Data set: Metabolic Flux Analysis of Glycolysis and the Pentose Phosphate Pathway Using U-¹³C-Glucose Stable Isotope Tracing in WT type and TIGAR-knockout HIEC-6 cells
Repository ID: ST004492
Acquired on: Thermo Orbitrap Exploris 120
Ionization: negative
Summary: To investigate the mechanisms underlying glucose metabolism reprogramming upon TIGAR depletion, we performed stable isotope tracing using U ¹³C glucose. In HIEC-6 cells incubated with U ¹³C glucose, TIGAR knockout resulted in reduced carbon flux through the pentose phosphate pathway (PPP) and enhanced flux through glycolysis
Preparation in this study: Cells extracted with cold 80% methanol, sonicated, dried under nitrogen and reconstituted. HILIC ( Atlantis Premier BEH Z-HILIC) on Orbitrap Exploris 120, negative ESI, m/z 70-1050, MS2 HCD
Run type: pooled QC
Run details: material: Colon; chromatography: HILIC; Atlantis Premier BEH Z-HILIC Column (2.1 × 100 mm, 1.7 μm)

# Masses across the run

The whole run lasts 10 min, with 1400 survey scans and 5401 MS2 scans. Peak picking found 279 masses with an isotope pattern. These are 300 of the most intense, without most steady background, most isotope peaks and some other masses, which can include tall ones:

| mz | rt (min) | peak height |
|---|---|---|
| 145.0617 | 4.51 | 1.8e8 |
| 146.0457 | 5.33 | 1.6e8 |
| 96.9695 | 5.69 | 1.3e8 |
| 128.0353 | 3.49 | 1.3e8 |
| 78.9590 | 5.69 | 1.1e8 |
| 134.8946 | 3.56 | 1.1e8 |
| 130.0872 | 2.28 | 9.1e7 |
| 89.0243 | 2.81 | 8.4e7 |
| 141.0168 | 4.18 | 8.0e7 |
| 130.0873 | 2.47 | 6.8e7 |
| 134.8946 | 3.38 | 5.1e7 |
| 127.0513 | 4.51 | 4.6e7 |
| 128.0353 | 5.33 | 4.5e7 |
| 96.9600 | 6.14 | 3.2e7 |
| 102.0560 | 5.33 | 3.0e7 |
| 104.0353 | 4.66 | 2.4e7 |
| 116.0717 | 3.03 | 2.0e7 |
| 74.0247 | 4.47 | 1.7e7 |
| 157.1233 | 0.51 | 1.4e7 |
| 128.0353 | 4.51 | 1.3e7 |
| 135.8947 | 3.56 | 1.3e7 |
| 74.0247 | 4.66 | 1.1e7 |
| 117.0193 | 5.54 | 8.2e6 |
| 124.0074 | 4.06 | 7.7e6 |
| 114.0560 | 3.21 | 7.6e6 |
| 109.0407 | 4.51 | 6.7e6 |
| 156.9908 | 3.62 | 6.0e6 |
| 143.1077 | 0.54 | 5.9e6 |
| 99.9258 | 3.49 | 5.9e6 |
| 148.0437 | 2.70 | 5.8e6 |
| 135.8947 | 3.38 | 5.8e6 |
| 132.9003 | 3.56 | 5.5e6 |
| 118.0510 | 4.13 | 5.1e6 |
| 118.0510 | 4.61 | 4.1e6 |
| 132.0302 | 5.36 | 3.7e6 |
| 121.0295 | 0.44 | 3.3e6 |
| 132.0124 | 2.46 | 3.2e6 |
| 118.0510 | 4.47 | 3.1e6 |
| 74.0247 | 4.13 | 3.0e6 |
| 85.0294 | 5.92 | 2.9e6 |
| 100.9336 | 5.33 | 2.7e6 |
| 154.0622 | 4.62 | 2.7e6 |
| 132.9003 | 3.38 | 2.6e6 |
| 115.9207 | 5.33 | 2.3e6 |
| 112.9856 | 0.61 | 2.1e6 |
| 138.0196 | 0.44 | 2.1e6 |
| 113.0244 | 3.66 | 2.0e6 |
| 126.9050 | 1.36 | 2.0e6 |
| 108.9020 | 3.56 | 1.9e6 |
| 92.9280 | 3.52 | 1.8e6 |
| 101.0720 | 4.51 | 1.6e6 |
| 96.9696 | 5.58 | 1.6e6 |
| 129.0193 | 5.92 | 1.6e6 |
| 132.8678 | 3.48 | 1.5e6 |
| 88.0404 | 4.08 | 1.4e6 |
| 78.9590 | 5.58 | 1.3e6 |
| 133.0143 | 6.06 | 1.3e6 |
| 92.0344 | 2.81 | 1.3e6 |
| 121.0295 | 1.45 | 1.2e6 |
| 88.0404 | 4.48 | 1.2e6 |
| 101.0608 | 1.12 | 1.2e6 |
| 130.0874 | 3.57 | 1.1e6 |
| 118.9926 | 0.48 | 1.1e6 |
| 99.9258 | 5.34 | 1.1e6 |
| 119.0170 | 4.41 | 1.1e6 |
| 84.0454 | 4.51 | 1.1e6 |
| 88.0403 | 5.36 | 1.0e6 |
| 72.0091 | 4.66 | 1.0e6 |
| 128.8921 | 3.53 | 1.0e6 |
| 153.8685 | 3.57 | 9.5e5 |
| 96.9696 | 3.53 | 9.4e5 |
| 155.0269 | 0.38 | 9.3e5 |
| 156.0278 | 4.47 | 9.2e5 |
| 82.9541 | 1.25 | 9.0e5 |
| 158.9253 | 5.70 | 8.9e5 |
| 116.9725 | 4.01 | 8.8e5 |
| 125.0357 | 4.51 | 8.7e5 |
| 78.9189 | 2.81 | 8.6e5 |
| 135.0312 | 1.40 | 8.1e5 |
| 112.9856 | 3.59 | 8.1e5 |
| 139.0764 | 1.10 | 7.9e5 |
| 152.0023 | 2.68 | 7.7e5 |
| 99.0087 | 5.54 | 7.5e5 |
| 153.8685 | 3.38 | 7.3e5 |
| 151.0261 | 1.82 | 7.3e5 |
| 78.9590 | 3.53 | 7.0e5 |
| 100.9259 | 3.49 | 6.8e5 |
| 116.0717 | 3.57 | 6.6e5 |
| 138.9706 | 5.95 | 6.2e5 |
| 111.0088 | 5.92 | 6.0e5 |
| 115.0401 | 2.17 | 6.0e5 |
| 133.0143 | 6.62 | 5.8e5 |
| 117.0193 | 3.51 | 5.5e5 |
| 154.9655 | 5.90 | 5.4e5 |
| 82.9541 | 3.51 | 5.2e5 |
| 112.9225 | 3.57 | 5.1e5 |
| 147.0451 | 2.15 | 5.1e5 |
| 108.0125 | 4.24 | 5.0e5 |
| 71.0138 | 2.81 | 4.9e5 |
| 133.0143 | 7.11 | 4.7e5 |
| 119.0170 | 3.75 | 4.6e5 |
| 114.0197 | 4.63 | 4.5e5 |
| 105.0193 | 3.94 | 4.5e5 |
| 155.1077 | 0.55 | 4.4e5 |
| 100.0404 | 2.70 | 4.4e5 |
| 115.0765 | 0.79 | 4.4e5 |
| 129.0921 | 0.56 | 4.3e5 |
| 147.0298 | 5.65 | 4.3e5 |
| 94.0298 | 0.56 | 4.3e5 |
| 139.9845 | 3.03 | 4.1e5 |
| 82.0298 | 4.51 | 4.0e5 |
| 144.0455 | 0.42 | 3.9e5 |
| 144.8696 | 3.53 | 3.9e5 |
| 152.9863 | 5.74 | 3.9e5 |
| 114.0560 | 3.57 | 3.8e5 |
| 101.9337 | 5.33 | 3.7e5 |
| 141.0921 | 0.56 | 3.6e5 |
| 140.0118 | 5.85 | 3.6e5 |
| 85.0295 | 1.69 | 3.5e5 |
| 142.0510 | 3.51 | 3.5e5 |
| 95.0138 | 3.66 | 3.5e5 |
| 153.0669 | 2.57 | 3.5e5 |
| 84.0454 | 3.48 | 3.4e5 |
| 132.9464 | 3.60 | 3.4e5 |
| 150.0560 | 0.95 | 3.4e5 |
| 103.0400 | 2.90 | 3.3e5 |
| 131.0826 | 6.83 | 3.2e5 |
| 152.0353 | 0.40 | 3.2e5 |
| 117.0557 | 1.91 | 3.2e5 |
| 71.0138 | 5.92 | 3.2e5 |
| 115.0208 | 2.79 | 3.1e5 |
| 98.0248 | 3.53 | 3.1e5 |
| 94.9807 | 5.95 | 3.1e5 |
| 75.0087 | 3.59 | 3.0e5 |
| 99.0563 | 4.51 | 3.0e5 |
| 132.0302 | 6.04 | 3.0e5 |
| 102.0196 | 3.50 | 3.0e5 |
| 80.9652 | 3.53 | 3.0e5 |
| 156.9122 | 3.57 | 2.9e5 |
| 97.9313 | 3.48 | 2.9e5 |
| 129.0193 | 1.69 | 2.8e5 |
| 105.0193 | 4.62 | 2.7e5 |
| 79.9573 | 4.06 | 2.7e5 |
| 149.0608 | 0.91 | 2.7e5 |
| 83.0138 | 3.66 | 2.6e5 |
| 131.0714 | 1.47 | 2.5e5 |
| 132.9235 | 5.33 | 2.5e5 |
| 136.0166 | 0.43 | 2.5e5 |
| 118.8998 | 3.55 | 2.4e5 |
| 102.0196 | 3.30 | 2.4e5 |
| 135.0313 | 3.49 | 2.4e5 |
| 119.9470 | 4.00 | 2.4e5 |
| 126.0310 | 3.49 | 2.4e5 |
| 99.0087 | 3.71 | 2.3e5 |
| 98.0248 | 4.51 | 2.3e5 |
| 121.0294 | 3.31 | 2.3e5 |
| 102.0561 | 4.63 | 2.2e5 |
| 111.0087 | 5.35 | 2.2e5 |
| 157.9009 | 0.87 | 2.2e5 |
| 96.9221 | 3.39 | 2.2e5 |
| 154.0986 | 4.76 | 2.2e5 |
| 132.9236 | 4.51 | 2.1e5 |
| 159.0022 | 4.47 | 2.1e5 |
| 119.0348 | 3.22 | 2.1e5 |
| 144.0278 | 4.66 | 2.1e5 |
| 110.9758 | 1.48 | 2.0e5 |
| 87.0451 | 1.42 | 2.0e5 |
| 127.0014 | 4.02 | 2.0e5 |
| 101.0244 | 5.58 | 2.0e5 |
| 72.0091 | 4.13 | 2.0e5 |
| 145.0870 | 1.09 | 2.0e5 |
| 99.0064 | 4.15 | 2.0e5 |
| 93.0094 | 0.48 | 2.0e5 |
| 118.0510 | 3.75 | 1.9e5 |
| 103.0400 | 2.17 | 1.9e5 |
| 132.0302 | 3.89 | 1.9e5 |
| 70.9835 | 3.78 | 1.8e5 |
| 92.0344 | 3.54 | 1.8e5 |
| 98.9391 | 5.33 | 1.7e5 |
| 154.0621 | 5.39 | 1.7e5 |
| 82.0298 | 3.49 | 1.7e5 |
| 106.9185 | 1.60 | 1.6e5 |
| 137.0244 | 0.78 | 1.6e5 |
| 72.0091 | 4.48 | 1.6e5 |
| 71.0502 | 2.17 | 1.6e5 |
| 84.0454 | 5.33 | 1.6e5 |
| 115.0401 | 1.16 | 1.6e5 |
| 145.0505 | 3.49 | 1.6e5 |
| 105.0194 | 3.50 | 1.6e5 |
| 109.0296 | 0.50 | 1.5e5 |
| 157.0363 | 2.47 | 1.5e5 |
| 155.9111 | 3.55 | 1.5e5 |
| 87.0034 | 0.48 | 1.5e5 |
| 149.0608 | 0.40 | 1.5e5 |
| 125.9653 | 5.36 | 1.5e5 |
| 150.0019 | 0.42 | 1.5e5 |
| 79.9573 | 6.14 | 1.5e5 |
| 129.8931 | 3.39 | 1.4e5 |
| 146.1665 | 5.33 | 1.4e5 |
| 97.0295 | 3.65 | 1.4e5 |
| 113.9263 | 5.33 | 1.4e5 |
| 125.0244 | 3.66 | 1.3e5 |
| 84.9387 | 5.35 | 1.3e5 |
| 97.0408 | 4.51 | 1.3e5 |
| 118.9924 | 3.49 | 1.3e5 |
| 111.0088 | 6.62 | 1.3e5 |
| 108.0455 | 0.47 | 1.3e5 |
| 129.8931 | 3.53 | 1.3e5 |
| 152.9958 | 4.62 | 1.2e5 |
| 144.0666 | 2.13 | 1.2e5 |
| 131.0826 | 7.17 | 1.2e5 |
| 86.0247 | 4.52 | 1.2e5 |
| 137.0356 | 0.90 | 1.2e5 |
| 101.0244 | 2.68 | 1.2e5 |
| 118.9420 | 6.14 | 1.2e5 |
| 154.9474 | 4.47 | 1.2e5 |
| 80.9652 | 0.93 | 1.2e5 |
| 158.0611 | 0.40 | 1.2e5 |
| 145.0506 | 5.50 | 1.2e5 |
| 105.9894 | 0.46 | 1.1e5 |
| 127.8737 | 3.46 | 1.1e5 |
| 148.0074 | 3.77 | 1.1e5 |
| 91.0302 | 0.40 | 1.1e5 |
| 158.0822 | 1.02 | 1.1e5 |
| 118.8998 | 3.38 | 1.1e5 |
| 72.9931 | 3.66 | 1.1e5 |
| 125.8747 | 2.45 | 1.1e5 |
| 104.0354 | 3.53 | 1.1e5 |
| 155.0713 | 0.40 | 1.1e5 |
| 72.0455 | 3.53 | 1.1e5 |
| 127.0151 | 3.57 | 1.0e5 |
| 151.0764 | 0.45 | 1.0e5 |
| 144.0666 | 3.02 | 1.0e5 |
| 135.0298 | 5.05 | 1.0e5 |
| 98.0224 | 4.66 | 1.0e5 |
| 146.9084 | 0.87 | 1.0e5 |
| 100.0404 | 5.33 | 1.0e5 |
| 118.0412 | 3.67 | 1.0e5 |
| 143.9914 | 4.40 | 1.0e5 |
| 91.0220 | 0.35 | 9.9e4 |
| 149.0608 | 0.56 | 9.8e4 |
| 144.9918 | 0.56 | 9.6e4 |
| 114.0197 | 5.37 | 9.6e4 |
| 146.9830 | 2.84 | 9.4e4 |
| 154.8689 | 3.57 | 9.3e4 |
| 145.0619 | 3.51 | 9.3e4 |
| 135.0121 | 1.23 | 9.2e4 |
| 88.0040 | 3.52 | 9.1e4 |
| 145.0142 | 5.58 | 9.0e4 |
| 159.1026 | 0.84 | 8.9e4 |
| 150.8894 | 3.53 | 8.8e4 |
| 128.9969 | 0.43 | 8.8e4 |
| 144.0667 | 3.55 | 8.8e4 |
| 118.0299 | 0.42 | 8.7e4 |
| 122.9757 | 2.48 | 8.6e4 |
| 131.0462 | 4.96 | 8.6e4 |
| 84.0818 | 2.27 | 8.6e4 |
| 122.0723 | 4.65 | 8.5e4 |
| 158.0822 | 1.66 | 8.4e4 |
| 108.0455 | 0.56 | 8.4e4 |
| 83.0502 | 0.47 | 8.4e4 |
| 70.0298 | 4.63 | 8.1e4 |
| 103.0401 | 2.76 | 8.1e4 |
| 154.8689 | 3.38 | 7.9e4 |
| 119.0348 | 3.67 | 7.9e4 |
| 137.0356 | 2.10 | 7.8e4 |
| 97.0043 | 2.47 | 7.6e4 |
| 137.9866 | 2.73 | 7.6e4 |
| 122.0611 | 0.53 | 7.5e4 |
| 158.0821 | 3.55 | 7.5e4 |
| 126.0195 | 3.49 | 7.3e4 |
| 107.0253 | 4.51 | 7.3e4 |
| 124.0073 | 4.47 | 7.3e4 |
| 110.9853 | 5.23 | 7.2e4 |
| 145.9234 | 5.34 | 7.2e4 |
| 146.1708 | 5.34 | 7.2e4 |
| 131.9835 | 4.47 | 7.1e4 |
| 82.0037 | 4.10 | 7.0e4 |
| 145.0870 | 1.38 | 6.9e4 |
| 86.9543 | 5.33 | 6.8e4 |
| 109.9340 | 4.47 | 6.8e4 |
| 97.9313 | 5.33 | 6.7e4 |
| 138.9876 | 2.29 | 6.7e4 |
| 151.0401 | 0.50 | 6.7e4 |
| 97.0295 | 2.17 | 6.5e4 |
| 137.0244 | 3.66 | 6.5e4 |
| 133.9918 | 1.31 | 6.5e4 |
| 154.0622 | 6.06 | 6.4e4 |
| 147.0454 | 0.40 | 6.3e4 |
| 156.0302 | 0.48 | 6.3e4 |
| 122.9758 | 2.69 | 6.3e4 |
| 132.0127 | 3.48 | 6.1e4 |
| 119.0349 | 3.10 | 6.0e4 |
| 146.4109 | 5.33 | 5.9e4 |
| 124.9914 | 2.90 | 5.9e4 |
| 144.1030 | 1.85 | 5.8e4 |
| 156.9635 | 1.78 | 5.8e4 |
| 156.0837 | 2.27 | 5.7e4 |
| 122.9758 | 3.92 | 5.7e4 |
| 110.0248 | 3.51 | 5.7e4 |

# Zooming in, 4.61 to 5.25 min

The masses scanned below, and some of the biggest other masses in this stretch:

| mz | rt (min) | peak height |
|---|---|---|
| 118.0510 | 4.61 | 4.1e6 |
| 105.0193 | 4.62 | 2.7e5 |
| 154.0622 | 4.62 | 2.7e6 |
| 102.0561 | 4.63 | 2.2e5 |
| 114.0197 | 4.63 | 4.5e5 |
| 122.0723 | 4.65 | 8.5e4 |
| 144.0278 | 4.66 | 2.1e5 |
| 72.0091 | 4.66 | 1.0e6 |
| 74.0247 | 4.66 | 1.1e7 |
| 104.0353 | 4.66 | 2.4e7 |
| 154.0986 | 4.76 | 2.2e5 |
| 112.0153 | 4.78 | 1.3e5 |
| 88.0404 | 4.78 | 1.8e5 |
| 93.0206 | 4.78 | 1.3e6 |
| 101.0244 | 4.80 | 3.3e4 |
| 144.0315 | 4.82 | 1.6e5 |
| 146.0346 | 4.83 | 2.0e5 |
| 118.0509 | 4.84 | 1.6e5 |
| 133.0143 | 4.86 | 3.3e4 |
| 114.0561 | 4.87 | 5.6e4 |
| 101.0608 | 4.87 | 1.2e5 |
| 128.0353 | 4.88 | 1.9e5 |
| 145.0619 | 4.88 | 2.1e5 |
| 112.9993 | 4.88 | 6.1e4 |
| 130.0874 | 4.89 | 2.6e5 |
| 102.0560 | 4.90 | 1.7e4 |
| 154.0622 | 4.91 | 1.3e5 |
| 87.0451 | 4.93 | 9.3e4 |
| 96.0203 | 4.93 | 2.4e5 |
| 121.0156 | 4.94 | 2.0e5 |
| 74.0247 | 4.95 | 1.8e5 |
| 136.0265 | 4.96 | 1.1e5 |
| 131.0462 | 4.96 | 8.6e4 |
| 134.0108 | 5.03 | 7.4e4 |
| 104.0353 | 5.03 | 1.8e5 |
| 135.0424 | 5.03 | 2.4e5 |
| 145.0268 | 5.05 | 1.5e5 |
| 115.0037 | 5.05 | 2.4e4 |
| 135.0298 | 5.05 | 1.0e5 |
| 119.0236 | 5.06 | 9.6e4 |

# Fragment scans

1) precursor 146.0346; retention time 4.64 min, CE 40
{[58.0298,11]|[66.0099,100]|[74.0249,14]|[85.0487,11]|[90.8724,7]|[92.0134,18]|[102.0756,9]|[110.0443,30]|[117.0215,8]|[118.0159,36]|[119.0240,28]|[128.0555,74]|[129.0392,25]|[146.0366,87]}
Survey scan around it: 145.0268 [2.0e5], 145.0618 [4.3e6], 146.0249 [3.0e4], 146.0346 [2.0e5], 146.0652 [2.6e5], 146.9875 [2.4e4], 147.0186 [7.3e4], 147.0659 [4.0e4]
Fragments with one fitting formula: 74.0249 C2H4NO2-. The spectrum may be mixed.

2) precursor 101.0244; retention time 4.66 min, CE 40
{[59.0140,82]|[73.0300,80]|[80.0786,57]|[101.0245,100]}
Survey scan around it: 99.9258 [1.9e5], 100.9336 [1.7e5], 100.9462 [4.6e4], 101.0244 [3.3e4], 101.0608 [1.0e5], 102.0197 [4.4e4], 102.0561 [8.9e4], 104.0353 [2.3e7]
Composition C4H5O3-; not identified further. Estimated probability 0.99.
Fragment ions: m/z 59.0140 C2H3O2- (loss of C2H2O); m/z 73.0300 C3H5O2- (loss of CO); m/z 101.0245 C4H5O3- precursor

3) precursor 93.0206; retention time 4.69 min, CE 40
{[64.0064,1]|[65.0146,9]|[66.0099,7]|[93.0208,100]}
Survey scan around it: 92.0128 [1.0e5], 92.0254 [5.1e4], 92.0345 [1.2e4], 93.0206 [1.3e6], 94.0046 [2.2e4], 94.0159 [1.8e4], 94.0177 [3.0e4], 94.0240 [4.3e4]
C3HN4-; most likely C3H2N4 as [M-H]-. No structure assigned.

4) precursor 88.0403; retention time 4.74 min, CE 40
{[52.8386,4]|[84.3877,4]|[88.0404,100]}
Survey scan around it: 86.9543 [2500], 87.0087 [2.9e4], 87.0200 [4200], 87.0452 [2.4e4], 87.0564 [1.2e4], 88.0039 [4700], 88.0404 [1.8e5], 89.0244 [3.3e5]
Composition C3H6NO2-; not identified further. A better scan would help confirm this.

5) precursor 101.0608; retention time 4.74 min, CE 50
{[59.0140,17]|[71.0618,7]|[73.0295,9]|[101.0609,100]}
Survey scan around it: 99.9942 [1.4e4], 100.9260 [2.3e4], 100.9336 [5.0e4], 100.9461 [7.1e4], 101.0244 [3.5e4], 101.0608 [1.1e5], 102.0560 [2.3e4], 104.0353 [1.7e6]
C5H9O2-; most likely C5H10O2 as [M-H]-. No structure assigned. Estimated probability 0.98.
Ranked candidates for C5H10O2 [M-H]-: Ethyl propionate, CCOC(=O)CC: 0.16; 2-methylbutanoate, CCC(C)C(=O)O: 0.06; 2-methylcyclobutane-1,1-diol, CC1CCC1(O)O: 0.05; Butyl formate, CCCCOC=O: 0.04; other: 0.69
Fragment ions: m/z 59.0140 C2H3O2- (loss of C3H6); m/z 73.0295 C3H5O2- (loss of C2H4); m/z 101.0609 C5H9O2- precursor

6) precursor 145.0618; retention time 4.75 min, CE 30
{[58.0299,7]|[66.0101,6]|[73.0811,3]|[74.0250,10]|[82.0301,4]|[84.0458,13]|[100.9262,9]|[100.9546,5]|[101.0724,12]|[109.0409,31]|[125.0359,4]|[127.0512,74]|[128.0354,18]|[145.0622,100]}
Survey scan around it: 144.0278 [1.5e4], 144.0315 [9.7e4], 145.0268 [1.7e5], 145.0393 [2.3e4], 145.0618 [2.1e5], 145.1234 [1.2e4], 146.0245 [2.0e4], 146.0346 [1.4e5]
[M-H]- of Glutamine (C5H10N2O3); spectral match. NC(=O)CCC(N)C(=O)O Could also be Ala-gly (CC(N)C(=O)NCC(=O)O). Class: Carboxylic acids and derivatives.
Fragment ions: m/z 74.0250 C2H4NO2- (loss of C3H5NO); m/z 84.0458 C4H6NO- (loss of CH3NO2); m/z 101.0724 C4H9N2O- (loss of CO2); m/z 109.0409 C5H5N2O- (loss of 2 H2O); m/z 127.0512 C5H7N2O2- (loss of H2O); m/z 128.0354 C5H6NO3- (loss of NH3); m/z 145.0622 C5H9N2O3- precursor

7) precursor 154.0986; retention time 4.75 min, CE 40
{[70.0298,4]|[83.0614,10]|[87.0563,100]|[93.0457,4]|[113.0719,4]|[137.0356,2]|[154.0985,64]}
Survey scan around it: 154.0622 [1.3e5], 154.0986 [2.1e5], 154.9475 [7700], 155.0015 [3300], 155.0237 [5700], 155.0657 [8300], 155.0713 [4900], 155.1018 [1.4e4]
[M-H]- of C7H13N3O; best candidate, uncertain: 2-amino-N-(3-cyanopropyl)propanamide, CC(N)C(=O)NCCCC#N. Estimated probability 0.50. Class: Carboxylic acids and derivatives.
Ranked candidates for C7H13N3O [M-H]-: 2-amino-N-(3-cyanopropyl)propanamide, CC(N)C(=O)NCCCC#N: 0.50; other: 0.50
Fragment ions: m/z 83.0614 C4H7N2- (loss of C3H5NO); m/z 87.0563 C3H7N2O- (loss of C4H5N); m/z 93.0457 C5H5N2- (loss of C2H7NO); m/z 113.0719 C5H9N2O- (loss of C2H3N); m/z 154.0985 C7H12N3O- precursor

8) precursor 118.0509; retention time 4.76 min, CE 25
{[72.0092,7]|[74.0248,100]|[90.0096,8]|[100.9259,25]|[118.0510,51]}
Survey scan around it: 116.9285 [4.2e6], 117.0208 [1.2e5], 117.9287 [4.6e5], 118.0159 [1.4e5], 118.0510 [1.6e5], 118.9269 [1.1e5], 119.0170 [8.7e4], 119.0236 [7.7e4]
C4H8NO3-; most likely C4H9NO3 as [M-H]-. No structure assigned. Estimated probability 0.95.
Ranked candidates for C4H9NO3 [M-H]-: threonine, CC(O)C(N)C(=O)O: 0.08; O-methylserine, COCC(N)C(=O)O: 0.05; other: 0.87
Fragment ions: m/z 72.0092 C2H2NO2- (loss of C2H6O); m/z 74.0248 C2H4NO2- (loss of C2H4O); m/z 118.0510 C4H8NO3- precursor

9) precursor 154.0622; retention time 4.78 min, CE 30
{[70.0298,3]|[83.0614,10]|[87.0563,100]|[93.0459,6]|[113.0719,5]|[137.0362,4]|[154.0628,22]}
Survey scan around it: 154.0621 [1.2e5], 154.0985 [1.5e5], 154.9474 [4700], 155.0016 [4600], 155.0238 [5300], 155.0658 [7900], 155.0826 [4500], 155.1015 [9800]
Composition C6H8N3O2-; not identified further. Estimated probability 1.00. Class: Carboxylic acids and derivatives.
Fragment ions: m/z 83.0614 C4H7N2- (loss of C2HNO2); m/z 87.0563 C3H7N2O- (loss of C3HNO); m/z 93.0459 C5H5N2- (loss of CH3NO2); m/z 137.0362 C6H5N2O2- (loss of NH3); m/z 154.0628 C6H8N3O2- precursor

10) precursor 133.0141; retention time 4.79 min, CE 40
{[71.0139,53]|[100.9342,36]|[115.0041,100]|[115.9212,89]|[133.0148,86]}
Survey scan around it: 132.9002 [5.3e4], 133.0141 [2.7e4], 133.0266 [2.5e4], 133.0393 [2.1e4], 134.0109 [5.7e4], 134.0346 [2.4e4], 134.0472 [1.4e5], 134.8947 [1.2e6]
Composition C4H5O5-; not identified further. Estimated probability 1.00.
Fragment ions: m/z 71.0139 C3H3O2- (loss of CH2O3); m/z 115.0041 C4H3O4- (loss of H2O); m/z 133.0148 C4H5O5- precursor

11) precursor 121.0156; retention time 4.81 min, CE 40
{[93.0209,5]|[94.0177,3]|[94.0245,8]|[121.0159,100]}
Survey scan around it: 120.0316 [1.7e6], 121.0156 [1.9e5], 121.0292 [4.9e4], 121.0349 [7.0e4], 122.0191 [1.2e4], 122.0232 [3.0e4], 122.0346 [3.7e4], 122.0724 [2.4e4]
Ion formula probably C4HN4O-.

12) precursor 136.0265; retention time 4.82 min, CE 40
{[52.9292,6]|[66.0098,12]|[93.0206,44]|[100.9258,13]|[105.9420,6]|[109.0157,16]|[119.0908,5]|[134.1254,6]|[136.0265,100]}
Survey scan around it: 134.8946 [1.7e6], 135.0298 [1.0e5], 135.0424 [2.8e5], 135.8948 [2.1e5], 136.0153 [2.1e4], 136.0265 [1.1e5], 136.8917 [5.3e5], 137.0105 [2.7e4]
C4H2N5O-; most likely C4H3N5O as [M-H]-. No structure assigned. Estimated probability 0.95.

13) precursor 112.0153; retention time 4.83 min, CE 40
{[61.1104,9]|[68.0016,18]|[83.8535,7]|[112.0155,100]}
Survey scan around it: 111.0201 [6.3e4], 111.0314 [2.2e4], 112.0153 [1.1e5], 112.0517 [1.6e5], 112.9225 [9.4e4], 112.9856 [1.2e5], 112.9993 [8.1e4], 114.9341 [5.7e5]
C3H2N3O2-; most likely C3H3N3O2 as [M-H]-. No structure assigned. A better scan would help confirm this. Estimated probability 0.77. The spectrum may be mixed.
Fragment ions: m/z 68.0016 C2N2O-•; m/z 112.0155 C3H2N3O2- precursor

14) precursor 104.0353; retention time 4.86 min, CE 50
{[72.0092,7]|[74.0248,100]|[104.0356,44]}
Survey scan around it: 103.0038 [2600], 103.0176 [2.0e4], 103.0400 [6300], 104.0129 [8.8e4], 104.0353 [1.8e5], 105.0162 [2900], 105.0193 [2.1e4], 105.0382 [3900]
SERINE, NC(CO)C(=O)O; C3H7NO3, [M-H]-. No standard was run. Estimated probability 0.91. Class: Carboxylic acids and derivatives.
Ranked candidates for C3H7NO3 [M-H]-: SERINE, NC(CO)C(=O)O: 0.91; other: 0.09
Fragment ions: m/z 72.0092 C2H2NO2- (loss of CH4O); m/z 74.0248 C2H4NO2- glycinate; m/z 104.0356 C3H6NO3- precursor

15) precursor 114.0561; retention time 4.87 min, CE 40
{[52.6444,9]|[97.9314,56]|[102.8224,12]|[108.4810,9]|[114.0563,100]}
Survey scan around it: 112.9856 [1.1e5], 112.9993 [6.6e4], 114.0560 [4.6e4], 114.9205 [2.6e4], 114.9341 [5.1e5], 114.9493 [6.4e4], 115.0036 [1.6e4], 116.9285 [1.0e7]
Ion formula probably C5H8NO2-. A better scan would help confirm this.

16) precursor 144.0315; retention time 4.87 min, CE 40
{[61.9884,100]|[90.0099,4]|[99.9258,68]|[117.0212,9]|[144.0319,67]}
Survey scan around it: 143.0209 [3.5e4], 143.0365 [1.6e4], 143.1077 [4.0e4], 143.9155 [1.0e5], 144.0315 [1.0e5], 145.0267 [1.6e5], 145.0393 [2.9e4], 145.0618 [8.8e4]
Ion formula probably C6H2N5-. Some main peaks are unassigned, so the spectrum may be mixed. The spectrum may be mixed.

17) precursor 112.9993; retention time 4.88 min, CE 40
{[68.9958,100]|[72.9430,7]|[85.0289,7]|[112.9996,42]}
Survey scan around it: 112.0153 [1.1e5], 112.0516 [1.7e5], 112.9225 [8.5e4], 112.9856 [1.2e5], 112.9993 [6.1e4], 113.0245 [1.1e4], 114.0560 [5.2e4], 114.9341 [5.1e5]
C3HN2O3-; most likely C3H2N2O3 as [M-H]-. No structure assigned. Some main peaks are unassigned, so the spectrum may be mixed. The spectrum may be mixed.

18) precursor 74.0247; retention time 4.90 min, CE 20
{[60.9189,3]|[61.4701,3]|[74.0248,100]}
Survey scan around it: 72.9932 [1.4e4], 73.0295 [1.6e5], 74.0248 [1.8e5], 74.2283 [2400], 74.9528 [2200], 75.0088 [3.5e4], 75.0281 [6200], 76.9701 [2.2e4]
Composition C2H4NO2-; not identified further. May be an in-source fragment.

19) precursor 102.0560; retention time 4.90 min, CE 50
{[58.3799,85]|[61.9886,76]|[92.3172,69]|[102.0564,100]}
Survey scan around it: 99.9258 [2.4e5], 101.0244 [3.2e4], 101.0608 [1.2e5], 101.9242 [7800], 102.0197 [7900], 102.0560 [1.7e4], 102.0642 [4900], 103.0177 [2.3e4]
Composition C4H8NO2-; not identified further. May be an in-source fragment. Some main peaks are unassigned, so the spectrum may be mixed. The spectrum may be mixed.

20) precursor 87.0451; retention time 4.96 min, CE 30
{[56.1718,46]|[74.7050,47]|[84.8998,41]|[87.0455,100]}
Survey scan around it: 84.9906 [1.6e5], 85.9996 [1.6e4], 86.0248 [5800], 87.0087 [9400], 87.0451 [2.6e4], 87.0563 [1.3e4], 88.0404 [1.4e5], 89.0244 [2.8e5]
Composition C4H7O2-; not identified further. May be an in-source fragment.

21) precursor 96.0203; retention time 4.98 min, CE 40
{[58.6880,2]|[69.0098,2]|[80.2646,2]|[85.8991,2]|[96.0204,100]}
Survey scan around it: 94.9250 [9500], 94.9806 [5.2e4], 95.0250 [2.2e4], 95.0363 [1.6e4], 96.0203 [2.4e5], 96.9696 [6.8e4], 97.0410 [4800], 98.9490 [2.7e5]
Composition C3H2N3O-; not identified further. A better scan would help confirm this.

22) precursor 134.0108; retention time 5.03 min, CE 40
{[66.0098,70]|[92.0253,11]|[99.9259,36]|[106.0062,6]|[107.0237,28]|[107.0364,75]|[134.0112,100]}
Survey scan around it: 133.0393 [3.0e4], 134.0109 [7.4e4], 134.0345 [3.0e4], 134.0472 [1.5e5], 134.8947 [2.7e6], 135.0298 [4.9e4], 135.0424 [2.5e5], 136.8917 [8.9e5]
Unassigned. The spectrum may be mixed.

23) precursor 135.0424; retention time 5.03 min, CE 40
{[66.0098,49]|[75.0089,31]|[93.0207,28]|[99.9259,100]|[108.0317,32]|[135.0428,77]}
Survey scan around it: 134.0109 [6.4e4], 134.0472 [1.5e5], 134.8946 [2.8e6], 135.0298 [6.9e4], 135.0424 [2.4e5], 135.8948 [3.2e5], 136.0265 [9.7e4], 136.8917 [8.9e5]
C4H3N6-; most likely C4H4N6 as [M-H]-. No structure assigned. The spectrum may be mixed.

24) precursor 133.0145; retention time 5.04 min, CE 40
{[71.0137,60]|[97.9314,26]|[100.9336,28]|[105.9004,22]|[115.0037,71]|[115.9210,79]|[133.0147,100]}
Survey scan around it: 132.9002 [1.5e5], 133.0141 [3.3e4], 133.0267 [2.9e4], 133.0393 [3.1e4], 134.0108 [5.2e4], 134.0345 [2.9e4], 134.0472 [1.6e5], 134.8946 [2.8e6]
Composition C4H5O5-; not identified further. The spectrum may be mixed.

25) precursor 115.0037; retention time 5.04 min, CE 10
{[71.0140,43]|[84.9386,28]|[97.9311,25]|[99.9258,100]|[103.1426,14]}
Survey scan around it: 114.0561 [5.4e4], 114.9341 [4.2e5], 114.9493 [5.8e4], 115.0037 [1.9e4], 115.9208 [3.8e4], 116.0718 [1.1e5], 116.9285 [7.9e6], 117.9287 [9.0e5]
C4H3O4-; most likely C4H4O4 as [M-H]-. No structure assigned. The spectrum may be mixed.

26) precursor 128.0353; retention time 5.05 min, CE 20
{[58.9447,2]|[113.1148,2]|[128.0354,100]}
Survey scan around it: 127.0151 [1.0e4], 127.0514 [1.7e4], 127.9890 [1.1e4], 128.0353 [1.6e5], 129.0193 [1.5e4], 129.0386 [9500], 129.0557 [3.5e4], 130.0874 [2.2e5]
Ion formula probably C5H6NO3-. This ion alone may not settle the call.

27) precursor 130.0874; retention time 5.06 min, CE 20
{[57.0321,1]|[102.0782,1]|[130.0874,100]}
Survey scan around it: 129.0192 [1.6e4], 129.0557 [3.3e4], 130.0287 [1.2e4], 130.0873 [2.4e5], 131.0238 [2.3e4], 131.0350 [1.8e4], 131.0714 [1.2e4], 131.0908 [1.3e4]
Composition C6H12NO2-; not identified further. A better scan would help confirm this.

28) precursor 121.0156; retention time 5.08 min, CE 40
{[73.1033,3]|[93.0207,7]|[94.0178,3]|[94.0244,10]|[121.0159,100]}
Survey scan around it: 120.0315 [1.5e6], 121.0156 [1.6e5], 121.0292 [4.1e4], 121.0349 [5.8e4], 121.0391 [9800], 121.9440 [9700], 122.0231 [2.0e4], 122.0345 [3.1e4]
Ion formula probably C4HN4O-.

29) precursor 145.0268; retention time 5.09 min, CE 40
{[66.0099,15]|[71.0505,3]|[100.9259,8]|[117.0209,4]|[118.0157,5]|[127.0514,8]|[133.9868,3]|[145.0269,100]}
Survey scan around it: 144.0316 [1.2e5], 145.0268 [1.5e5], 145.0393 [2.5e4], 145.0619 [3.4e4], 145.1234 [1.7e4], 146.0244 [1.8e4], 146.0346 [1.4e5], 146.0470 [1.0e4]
Ion formula probably C5HN6-.

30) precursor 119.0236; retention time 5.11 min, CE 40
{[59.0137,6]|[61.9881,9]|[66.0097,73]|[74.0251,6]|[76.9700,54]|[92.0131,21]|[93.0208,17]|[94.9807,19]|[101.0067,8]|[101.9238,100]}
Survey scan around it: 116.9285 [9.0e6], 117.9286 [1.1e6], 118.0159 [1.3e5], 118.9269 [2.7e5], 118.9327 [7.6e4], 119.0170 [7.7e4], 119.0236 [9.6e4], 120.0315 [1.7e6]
Fragments with one fitting formula: 74.0251 C2H4NO2-, 59.0137 C2H3O2-. The spectrum may be mixed.

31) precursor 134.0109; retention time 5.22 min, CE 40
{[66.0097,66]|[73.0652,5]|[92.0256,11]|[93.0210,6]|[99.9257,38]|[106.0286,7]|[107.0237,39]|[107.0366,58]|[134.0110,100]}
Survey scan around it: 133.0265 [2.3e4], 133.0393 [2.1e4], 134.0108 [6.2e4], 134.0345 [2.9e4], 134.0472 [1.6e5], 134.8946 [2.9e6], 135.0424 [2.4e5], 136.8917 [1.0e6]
No annotation. The spectrum may be mixed.

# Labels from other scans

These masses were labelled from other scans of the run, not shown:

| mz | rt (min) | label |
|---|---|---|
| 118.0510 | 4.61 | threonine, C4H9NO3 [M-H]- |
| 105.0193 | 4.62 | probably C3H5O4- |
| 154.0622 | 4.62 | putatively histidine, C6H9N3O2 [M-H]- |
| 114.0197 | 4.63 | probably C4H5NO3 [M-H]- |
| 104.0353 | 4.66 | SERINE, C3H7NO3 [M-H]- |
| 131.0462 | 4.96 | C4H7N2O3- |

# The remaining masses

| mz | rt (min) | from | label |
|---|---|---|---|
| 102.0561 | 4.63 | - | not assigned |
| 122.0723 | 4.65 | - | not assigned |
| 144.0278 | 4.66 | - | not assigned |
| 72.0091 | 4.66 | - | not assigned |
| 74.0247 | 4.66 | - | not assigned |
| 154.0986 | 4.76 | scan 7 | tentatively 2-amino-N-(3-cyanopropyl)propanamide, C7H13N3O [M-H]- |
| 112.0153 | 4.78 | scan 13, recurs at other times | probably C3H3N3O2 [M-H]- (the spectrum may be mixed) (perhaps background, or a peak's tail) |
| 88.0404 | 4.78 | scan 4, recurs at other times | probably C3H6NO2- (perhaps background, or a peak's tail) |
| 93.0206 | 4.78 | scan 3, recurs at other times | probably C3H2N4 [M-H]- (perhaps background, or a peak's tail) |
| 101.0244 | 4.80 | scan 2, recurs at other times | C4H5O3- (perhaps background, or a peak's tail) |
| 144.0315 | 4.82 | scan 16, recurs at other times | tentatively C6H2N5- (the spectrum may be mixed) (perhaps background, or a peak's tail) |
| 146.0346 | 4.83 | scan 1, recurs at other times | not assigned (perhaps background, or a peak's tail) |
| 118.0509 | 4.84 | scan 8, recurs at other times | probably C4H9NO3 [M-H]- (perhaps background, or a peak's tail) |
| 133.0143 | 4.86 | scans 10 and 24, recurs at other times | C4H5O5- (perhaps background, or a peak's tail) |
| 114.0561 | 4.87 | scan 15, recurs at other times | tentatively C5H8NO2- (perhaps background, or a peak's tail) |
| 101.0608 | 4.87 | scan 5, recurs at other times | probably C5H10O2 [M-H]- (perhaps background, or a peak's tail) |
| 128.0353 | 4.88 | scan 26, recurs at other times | tentatively C5H6NO3- (perhaps background, or a peak's tail) |
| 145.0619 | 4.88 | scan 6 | putatively Glutamine or an isomer, C5H10N2O3 [M-H]- |
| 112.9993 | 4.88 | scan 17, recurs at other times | probably C3H2N2O3 [M-H]- (the spectrum may be mixed) (perhaps background, or a peak's tail) |
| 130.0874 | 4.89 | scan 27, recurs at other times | probably C6H12NO2- (perhaps background, or a peak's tail) |
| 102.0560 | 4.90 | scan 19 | probably C4H8NO2- (the spectrum may be mixed) |
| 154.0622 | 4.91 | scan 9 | C6H8N3O2- |
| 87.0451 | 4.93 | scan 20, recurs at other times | probably C4H7O2- (perhaps background, or a peak's tail) |
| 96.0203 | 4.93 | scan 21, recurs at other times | probably C3H2N3O- (perhaps background, or a peak's tail) |
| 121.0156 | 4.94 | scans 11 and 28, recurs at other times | tentatively C4HN4O- (perhaps background, or a peak's tail) |
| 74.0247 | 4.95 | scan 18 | probably C2H4NO2- |
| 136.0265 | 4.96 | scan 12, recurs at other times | probably C4H3N5O [M-H]- (perhaps background, or a peak's tail) |
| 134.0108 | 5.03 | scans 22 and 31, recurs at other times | not assigned (perhaps background, or a peak's tail) |
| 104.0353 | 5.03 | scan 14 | SERINE, C3H7NO3 [M-H]- |
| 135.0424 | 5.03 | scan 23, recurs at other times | probably C4H4N6 [M-H]- (the spectrum may be mixed) (perhaps background, or a peak's tail) |
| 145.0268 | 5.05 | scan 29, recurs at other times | tentatively C5HN6- (perhaps background, or a peak's tail) |
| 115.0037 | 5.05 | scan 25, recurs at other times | probably C4H4O4 [M-H]- (the spectrum may be mixed) (perhaps background, or a peak's tail) |
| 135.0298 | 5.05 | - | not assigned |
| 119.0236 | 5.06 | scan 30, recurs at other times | not assigned (perhaps background, or a peak's tail) |